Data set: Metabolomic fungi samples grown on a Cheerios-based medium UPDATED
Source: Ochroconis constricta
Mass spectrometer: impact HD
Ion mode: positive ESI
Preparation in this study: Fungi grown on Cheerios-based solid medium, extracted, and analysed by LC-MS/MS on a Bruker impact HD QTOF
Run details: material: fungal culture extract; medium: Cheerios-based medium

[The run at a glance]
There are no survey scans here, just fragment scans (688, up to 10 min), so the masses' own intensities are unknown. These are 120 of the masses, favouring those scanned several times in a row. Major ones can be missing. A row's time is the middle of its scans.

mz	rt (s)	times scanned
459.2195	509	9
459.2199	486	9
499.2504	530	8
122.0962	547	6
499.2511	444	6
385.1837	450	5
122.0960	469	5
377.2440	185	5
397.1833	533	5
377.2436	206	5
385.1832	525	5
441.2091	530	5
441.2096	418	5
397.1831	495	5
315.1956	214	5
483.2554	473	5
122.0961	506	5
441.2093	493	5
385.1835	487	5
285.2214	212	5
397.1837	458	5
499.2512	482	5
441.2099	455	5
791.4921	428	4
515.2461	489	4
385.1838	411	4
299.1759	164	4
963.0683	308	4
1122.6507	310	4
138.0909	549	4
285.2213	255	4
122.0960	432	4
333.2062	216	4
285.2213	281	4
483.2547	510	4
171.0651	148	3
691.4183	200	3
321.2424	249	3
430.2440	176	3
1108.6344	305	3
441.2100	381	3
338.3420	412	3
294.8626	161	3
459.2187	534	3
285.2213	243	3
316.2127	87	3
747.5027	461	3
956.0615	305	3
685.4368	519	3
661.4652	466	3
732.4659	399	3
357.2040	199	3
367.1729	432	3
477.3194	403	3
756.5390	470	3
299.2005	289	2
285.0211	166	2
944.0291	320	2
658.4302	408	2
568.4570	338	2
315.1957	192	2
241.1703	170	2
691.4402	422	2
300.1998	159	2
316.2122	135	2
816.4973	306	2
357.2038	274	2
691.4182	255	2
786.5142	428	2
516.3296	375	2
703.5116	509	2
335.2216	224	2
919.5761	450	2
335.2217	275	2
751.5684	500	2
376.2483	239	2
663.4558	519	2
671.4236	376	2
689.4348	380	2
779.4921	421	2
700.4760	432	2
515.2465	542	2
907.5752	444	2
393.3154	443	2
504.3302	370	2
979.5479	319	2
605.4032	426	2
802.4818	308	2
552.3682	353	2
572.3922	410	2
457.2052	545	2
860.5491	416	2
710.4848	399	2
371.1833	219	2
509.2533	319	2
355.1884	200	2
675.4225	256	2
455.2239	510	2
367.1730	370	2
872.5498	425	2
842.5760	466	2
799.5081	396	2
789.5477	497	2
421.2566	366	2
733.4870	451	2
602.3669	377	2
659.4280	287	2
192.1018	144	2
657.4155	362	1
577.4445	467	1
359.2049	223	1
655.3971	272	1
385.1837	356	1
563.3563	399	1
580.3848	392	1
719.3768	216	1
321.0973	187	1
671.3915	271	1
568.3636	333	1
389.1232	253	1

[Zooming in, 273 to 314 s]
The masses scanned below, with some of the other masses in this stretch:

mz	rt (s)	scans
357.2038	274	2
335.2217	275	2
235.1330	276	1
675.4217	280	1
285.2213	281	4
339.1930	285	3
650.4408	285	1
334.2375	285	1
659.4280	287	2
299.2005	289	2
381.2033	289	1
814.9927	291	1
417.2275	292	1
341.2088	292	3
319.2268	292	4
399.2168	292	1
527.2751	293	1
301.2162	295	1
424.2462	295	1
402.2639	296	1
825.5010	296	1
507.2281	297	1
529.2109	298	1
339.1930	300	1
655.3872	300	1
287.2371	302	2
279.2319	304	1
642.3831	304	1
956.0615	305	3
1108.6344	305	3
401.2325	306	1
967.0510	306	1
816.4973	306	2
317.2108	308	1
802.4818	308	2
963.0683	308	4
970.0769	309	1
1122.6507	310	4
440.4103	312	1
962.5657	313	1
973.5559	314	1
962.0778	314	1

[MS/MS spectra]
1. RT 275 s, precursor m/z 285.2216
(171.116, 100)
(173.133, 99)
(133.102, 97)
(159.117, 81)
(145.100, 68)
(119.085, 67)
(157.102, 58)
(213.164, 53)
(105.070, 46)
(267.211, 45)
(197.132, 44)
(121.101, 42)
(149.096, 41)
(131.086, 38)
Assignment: The ion is C20H29O+.
Peaks:
- 267.211: C20H27+
- 213.164: C16H21+
- 197.132: C15H17+
- 173.133: C13H17+
- 171.116: C13H15+
- 159.117: C12H15+
- 149.096: C10H13O+
- 133.102: C10H13+
- 131.086: C10H11+
- 121.101: C9H13+
- 119.085: C9H11+
- 105.070: C8H9+

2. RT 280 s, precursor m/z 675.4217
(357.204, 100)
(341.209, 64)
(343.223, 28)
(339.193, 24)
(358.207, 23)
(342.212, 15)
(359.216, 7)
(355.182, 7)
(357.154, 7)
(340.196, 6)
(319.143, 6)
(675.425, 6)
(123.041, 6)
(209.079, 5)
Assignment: C40H60NaO7+; most likely C40H60O7 as [M+Na]+. No structure assigned.
Peaks:
- 675.425: precursor
- 357.204: C20H30NaO4+
- 343.223: C20H32NaO3+
- 341.209: C20H30NaO3+
- 339.193: C20H28NaO3+
- 209.079: C9H14NaO4+

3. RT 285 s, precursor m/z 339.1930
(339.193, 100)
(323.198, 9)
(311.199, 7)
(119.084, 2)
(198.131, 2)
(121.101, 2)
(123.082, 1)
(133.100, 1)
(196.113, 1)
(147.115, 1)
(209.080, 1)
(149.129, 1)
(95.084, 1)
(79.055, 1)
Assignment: The ion is C20H28NaO3+.

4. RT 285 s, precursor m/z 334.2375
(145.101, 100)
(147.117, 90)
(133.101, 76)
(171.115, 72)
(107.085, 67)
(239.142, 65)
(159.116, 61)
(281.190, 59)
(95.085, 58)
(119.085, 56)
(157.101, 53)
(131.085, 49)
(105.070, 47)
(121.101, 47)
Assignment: C20H32NO3+; most likely C20H28O3 as [M+NH4]+. No structure assigned.
Peaks:
- 281.190: C20H25O+
- 239.142: C17H19O+
- 159.116: C12H15+
- 157.101: C12H13+
- 147.117: C11H15+
- 145.101: C11H13+
- 133.101: C10H13+
- 131.085: C10H11+
- 121.101: C9H13+
- 119.085: C9H11+
- 107.085: C8H11+
- 105.070: C8H9+
- 95.085: C7H11+

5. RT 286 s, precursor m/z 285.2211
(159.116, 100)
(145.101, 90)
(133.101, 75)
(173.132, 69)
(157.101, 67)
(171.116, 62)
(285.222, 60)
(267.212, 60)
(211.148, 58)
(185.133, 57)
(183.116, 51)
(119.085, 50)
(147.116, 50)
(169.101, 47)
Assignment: The ion is C20H29O+.
Peaks:
- 285.222: precursor
- 211.148: C16H19+
- 185.133: C14H17+
- 183.116: C14H15+
- 173.132: C13H17+
- 171.116: C13H15+
- 169.101: C13H13+
- 159.116: C12H15+
- 157.101: C12H13+
- 147.116: C11H15+
- 145.101: C11H13+
- 133.101: C10H13+
- 119.085: C9H11+

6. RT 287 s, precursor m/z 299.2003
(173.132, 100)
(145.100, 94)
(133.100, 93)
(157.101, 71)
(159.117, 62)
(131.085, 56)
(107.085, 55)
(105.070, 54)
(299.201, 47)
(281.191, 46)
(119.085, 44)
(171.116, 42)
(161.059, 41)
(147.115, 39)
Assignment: The ion is C20H27O2+.
Peaks:
- 299.201: precursor
- 173.132: C13H17+
- 171.116: C13H15+
- 161.059: C10H9O2+
- 159.117: C12H15+
- 157.101: C12H13+
- 145.100: C11H13+
- 133.100: C10H13+
- 131.085: C10H11+
- 119.085: C9H11+
- 107.085: C8H11+
- 105.070: C8H9+

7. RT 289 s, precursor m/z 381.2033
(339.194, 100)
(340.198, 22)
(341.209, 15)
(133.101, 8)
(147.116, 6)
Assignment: C22H30NaO4+; most likely C22H30O4 as [M+Na]+. No structure assigned.
Peaks:
- 339.194: C22H27O3+
- 147.116: C11H15+
- 133.101: C10H13+
Ranked candidates for C22H30O4 [M+Na]+:
- CC(=O)OC1=CC2=CCC3C(CCC4(C)C(OC(C)=O)CCC34)C2CC1, p=0.43
- other, p=0.57

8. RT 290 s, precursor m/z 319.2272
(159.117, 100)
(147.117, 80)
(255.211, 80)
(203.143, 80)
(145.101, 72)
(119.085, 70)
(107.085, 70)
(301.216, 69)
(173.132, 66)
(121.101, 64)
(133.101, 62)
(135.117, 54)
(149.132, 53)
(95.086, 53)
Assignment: C20H31O3+; most likely C20H30O3 as [M+H]+. No structure assigned.
Peaks:
- 301.216: C20H29O2+
- 255.211: C19H27+
- 203.143: C14H19O+
- 173.132: C13H17+
- 159.117: C12H15+
- 149.132: C11H17+
- 147.117: C11H15+
- 145.101: C11H13+
- 135.117: C10H15+
- 133.101: C10H13+
- 121.101: C9H13+
- 119.085: C9H11+
- 107.085: C8H11+
- 95.086: C7H11+
Ranked candidates for C20H30O3 [M+H]+:
- Isosteviol, CC12CCC3C(CCC4C(C)(C(=O)O)CCCC34C)(CC1=O)C2, p=0.11
- Steviol, C=C1CC23CCC4C(C)(C(=O)O)CCCC4(C)C2CCC1(O)C3, p=0.04
- other, p=0.85

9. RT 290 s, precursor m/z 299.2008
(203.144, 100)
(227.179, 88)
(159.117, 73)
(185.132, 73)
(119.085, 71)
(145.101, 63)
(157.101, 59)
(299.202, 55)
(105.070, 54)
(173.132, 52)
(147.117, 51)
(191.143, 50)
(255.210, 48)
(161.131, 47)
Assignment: The ion is C20H27O2+.
Peaks:
- 299.202: precursor
- 255.210: C19H27+
- 227.179: C17H23+
- 191.143: C13H19O+
- 185.132: C14H17+
- 173.132: C13H17+
- 161.131: C12H17+
- 159.117: C12H15+
- 157.101: C12H13+
- 147.117: C11H15+
- 145.101: C11H13+
- 119.085: C9H11+
- 105.070: C8H9+

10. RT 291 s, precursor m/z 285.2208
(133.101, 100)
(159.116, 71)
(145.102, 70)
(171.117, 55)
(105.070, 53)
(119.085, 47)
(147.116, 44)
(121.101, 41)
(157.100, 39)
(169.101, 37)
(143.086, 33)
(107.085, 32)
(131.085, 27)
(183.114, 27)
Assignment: The ion is C20H29O+.
Peaks:
- 171.117: C13H15+
- 169.101: C13H13+
- 159.116: C12H15+
- 157.100: C12H13+
- 147.116: C11H15+
- 145.102: C11H13+
- 133.101: C10H13+
- 131.085: C10H11+
- 121.101: C9H13+
- 119.085: C9H11+
- 107.085: C8H11+
- 105.070: C8H9+

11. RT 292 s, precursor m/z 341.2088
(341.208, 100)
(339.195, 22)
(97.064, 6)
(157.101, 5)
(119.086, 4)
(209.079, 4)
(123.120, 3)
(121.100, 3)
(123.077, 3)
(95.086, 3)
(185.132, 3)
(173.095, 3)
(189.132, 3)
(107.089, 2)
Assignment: Elutes with scan 8, and together they fit one molecule, C20H30O3, as [M+H]+ there and [M+Na]+ here. The ion is then C20H30NaO3+.

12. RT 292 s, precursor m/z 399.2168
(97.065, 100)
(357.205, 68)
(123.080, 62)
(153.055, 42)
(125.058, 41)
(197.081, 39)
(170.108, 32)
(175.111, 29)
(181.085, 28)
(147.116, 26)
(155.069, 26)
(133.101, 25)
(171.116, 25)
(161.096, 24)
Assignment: The ion is C24H31O5+.
Peaks:
- 357.205: C22H29O4+
- 197.081: C10H13O4+
- 181.085: C10H13O3+
- 175.111: C12H15O+
- 171.116: C13H15+
- 170.108: C13H14+•
- 161.096: C11H13O+
- 155.069: C8H11O3+
- 153.055: C8H9O3+
- 147.116: C11H15+
- 133.101: C10H13+
- 123.080: C8H11O+
- 97.065: C6H9O+
Ranked candidates:
- Verrucosidin, COc1c(C)c(C2(C)OC2C(C)=CC(C)=CC2(C)OC(C)C3(C)OC23)oc(=O)c1C as [M+H-H2O]+, p=0.13
- Verrucosidinol, COc1c(C)c(C(C)(O)C(O)C(C)=CC(C)=CC2(C)OC(C)C3(C)OC23)oc(=O)c1C as [M+H-2H2O]+, p=0.10
- Penicyrone B, COc1c(C)c(C(C)(O)C=C(C)C(O)C(C)=CC2(C)OC(C)C3(C)OC23)oc(=O)c1C as [M+H-2H2O]+, p=0.10
- other, p=0.67

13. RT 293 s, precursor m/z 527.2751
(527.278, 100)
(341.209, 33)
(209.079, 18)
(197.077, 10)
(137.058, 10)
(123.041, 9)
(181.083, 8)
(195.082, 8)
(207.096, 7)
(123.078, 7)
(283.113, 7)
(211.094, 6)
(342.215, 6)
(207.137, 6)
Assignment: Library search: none. No formula scored well.

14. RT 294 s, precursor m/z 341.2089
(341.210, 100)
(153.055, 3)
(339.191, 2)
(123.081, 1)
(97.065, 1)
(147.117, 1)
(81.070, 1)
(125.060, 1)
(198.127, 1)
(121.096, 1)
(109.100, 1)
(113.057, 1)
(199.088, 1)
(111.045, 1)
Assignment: Appears at about the same time as scan 8, and the two masses fit one molecule, C20H30O3, as [M+H]+ there and [M+Na]+ here. That would make the ion C20H30NaO3+.
Peaks:
- 341.210: precursor
- 153.055: C8H9O3+
- 147.117: C11H15+
- 125.060: C7H9O2+
- 123.081: C8H11O+
- 113.057: C4H10NaO2+
- 97.065: C6H9O+
- 81.070: C6H9+

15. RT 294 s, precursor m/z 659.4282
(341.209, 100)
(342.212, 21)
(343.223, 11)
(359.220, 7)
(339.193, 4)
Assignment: The ion is C40H60NaO6+.
Peaks:
- 343.223: C20H32NaO3+
- 341.209: C20H30NaO3+
- 339.193: C20H28NaO3+

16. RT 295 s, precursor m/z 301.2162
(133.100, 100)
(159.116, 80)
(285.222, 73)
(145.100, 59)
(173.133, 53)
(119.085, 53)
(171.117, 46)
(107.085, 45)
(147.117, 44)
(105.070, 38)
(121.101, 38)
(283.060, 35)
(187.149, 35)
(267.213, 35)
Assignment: Appears at about the same time as scan 8, and together they fit one molecule, C20H30O3, as [M+H]+ there and [M+H-H2O]+ here. That would make the ion C20H29O2+.
Peaks:
- 187.149: C14H19+
- 173.133: C13H17+
- 171.117: C13H15+
- 159.116: C12H15+
- 147.117: C11H15+
- 145.100: C11H13+
- 133.100: C10H13+
- 121.101: C9H13+
- 119.085: C9H11+
- 107.085: C8H11+
- 105.070: C8H9+

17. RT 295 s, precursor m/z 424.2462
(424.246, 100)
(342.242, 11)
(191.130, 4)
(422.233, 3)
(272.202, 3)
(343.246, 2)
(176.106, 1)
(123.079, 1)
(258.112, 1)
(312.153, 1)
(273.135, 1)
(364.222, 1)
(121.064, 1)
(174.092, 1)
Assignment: Ion formula probably C24H35NNaO4+. This ion alone may not settle the call.
Peaks:
- 424.246: precursor
- 342.242: C22H32NO2+
- 258.112: C15H16NO3+
- 191.130: C12H17NO+•
- 176.106: C11H14NO+
- 174.092: C11H12NO+
- 123.079: C8H11O+
- 121.064: C8H9O+

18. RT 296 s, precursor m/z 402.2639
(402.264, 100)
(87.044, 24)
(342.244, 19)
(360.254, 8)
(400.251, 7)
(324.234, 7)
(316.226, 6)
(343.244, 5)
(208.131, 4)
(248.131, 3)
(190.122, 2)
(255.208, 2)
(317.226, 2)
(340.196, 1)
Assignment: Ion formula probably C24H36NO4+.

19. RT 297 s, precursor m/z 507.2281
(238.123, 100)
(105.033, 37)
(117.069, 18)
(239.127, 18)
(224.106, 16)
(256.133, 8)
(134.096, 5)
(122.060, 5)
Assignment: Neutral formula C32H30N2O4 ([M+H]+); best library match Asperphenamate, SMILES O=C(NC(COC(=O)C(Cc1ccccc1)NC(=O)c1ccccc1)Cc1ccccc1)c1ccccc1. (Carboxylic acids and derivatives).
Peaks:
- 256.133: C16H18NO2+
- 238.123: C16H16NO+ (piece *CC(Cc1ccccc1)NC(=O)c1ccccc1)
- 224.106: C15H14NO+ (piece *C(Cc1ccccc1)NC(=O)c1ccccc1)
- 134.096: C9H12N+
- 122.060: C7H8NO+ (piece *NC(=O)c1ccccc1)
- 117.069: C9H9+
- 105.033: C7H5O+ benzoyl

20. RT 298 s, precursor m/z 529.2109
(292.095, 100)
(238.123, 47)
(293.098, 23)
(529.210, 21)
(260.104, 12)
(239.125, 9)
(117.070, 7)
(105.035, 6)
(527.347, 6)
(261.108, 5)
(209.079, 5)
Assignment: Comes out with scan 19, and together they fit one molecule, C32H30N2O4, as [M+H]+ there and [M+Na]+ here. [M+Na]+ of C32H30N2O4: Asperphenamate, O=C(NC(COC(=O)C(Cc1ccccc1)NC(=O)c1ccccc1)Cc1ccccc1)c1ccccc1. Likely class: Carboxylic acids and derivatives.
Peaks:
- 529.210: precursor
- 292.095: C16H15NNaO3+
- 260.104: C16H15NNaO+
- 238.123: C16H16NO+ (piece *CC(Cc1ccccc1)NC(=O)c1ccccc1)
- 209.079: C9H14NaO4+
- 117.070: C9H9+
Ranked candidates for C32H30N2O4 [M+Na]+:
- Asperphenamate, O=C(NC(COC(=O)C(Cc1ccccc1)NC(=O)c1ccccc1)Cc1ccccc1)c1ccccc1, p=0.94
- other, p=0.06

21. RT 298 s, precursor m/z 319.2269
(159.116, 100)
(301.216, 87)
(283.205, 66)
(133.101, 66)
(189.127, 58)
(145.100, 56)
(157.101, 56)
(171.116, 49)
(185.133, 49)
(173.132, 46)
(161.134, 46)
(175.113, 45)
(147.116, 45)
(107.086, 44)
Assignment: The ion is C20H31O3+.
Peaks:
- 301.216: C20H29O2+
- 283.205: C20H27O+
- 189.127: C13H17O+
- 173.132: C13H17+
- 159.116: C12H15+
- 157.101: C12H13+
- 147.116: C11H15+
- 145.100: C11H13+
- 133.101: C10H13+
- 107.086: C8H11+

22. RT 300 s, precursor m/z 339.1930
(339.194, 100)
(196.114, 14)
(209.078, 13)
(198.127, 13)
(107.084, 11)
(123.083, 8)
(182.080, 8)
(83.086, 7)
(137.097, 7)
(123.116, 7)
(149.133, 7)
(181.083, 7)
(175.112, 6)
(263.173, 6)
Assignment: Ion formula probably C20H28NaO3+.

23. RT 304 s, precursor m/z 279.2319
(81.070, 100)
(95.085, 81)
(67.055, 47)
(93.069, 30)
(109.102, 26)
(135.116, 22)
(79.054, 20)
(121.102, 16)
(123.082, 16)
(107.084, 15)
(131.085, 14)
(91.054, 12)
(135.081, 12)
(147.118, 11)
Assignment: The ion is C18H31O2+. Likely class: Fatty Acyls.
Peaks:
- 135.116: C10H15+
- 135.081: C9H11O+
- 131.085: C10H11+
- 121.102: C9H13+
- 109.102: C8H13+
- 95.085: C7H11+
- 93.069: C7H9+
- 91.054: C7H7+
- 81.070: C6H9+
- 79.054: C6H7+
- 67.055: C5H7+

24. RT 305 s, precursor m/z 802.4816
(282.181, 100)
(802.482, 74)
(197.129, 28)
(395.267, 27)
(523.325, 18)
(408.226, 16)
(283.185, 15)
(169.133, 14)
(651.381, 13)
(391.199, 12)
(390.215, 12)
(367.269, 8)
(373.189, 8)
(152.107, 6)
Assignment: Ion formula probably C39H64N9O9+.
Peaks:
- 802.482: precursor
- 651.381: C30H51N8O8+
- 408.226: C20H26N9O+
- 395.267: C21H31N8+
- 391.199: C20H23N8O+
- 390.215: C20H24N9+
- 373.189: C20H21N8+
- 282.181: C14H24N3O3+
- 197.129: C10H17N2O2+
- 169.133: C9H17N2O+
- 152.107: C9H14NO+

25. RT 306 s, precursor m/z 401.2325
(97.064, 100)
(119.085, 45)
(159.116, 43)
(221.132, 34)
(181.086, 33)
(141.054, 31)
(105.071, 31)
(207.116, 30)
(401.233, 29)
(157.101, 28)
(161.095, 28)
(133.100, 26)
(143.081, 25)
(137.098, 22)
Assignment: C24H33O5+; most likely C24H32O5 as [M+H]+. No structure assigned.
Peaks:
- 401.233: precursor
- 221.132: C17H17+
- 207.116: C16H15+
- 181.086: C10H13O3+
- 161.095: C11H13O+
- 159.116: C12H15+
- 157.101: C12H13+
- 141.054: C7H9O3+
- 133.100: C10H13+
- 119.085: C9H11+
- 97.064: C6H9O+
Ranked candidates for C24H32O5 [M+H]+:
- Deoxyverrucosidin, COc1c(C)c(C(C)=CC(C)=CC(C)=CC2(C)OC(C)C3(C)OC23)oc(=O)c1C, p=0.40
- other, p=0.60

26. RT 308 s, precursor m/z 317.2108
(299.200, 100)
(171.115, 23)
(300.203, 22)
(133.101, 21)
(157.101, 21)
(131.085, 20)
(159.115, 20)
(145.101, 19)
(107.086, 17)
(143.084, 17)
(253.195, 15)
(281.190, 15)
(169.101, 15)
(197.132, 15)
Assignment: C20H29O3+; most likely C20H28O3 as [M+H]+. No structure assigned.
Peaks:
- 299.200: C20H27O2+
- 281.190: C20H25O+
- 253.195: C19H25+
- 197.132: C15H17+
- 169.101: C13H13+
- 157.101: C12H13+
- 145.101: C11H13+
- 133.101: C10H13+
- 131.085: C10H11+
- 107.086: C8H11+
Ranked candidates for C20H28O3 [M+H]+:
- CC1=CCCC2(C)OC2CCC(C)=CC2OC(=O)C(C)=C2CC1, p=0.05
- CC1=CC2OC(=O)C(C)=C2CCC2(C)CCC=C(C)C(CC1)O2, p=0.04
- isosarcophine, CC1=CC2OC(=O)C(C)=C2CCC2(C)OC2CCC(C)=CCC1, p=0.03
- other, p=0.88

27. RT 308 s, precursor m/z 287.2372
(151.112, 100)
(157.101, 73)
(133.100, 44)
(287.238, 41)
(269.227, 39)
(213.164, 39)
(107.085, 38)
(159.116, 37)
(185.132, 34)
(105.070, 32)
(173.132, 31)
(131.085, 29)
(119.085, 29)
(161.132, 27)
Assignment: The ion is C20H31O+.
Peaks:
- 287.238: precursor
- 269.227: C20H29+
- 213.164: C16H21+
- 185.132: C14H17+
- 173.132: C13H17+
- 161.132: C12H17+
- 159.116: C12H15+
- 157.101: C12H13+
- 151.112: C10H15O+
- 133.100: C10H13+
- 131.085: C10H11+
- 119.085: C9H11+
- 107.085: C8H11+
- 105.070: C8H9+

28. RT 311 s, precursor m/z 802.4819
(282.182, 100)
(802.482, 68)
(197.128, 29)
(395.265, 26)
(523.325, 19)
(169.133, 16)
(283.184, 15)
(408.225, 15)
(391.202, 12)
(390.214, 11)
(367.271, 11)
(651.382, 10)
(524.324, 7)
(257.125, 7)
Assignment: Ion formula probably C39H64N9O9+.
Peaks:
- 802.482: precursor
- 651.382: C30H51N8O8+
- 391.202: C24H27N2O3+
- 282.182: C14H24N3O3+
- 197.128: C10H17N2O2+
- 169.133: C9H17N2O+

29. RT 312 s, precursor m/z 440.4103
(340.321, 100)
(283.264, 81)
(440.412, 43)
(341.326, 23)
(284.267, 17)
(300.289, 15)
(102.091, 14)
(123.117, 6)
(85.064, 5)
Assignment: C27H54NO3+; most likely C27H53NO3 as [M+H]+. No structure assigned. Likely class: Fatty Acyls.
Peaks:
- 440.412: precursor
- 340.321: C21H42NO2+
- 300.289: C18H38NO2+
- 283.264: C18H35O2+
- 123.117: C9H15+
- 102.091: C5H12NO+
- 85.064: C5H9O+
Ranked candidates for C27H53NO3 [M+H]+:
- CCCCCCCCCCCCCCCC(=O)OCCN1C(C)(C)CC(O)CC1(C)C (in silico), p=0.21
- other, p=0.79

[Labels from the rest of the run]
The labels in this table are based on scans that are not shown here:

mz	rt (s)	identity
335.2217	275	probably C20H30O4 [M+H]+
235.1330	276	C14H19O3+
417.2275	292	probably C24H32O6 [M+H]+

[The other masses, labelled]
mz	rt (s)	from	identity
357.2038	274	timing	probably [M+Na]+ of the molecule that gives 335.2217 (C20H30O4)
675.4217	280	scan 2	probably C40H60O7 [M+Na]+
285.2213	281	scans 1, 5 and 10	C20H29O+
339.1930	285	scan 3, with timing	probably [M+Na]+ of the molecule that gives 334.2375 (C20H28O3)
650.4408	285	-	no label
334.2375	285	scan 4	probably C20H28O3 [M+NH4]+
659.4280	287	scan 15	C40H60NaO6+
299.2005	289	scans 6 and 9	C20H27O2+
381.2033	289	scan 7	probably C22H30O4 [M+Na]+
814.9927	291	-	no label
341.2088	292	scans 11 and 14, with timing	probably [M+Na]+ of the molecule that gives 319.2268 (C20H30O3)
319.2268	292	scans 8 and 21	probably C20H30O3 [M+H]+
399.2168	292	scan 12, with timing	probably [M+H-H2O]+ of the molecule that gives 417.2275 (C24H32O6)
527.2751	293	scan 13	no label
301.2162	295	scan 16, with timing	probably [M+H-H2O]+ of the molecule that gives 319.2268 (C20H30O3)
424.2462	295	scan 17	tentatively C24H35NNaO4+
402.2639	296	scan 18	tentatively C24H36NO4+
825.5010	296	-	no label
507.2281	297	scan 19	putatively Asperphenamate, C32H30N2O4 [M+H]+
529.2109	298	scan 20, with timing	probably [M+Na]+ of the molecule that gives 507.2281 (putatively Asperphenamate)
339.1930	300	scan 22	tentatively C20H28NaO3+
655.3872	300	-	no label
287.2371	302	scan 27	C20H31O+
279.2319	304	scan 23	C18H31O2+
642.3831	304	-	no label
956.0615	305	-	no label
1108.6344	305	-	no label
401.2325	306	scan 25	probably C24H32O5 [M+H]+
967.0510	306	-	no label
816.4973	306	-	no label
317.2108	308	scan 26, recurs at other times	probably C20H28O3 [M+H]+ (perhaps background, or a peak's tail)
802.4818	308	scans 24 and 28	tentatively C39H64N9O9+
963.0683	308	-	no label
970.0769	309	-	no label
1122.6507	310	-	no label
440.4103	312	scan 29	probably C27H53NO3 [M+H]+
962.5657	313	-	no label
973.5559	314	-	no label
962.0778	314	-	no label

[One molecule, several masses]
- At 275 s, 2 masses probably come from one molecule, C20H30O4: 335.2217 [M+H]+ and 357.2038 [M+Na]+.
- At 285 s, 2 masses probably come from one molecule, C20H28O3: 334.2375 [M+NH4]+ and 339.1930 [M+Na]+.
- At 292 s, 2 masses probably come from one molecule, C24H32O6: 417.2275 [M+H]+ and 399.2168 [M+H-H2O]+.
- At 292 s, 3 masses probably come from one molecule, C20H30O3: 319.2268 [M+H]+, 341.2088 [M+Na]+ and 301.2162 [M+H-H2O]+.
- At 297 s, 2 masses probably come from one molecule, putatively Asperphenamate (C32H30N2O4): 507.2281 [M+H]+ and 529.2109 [M+Na]+.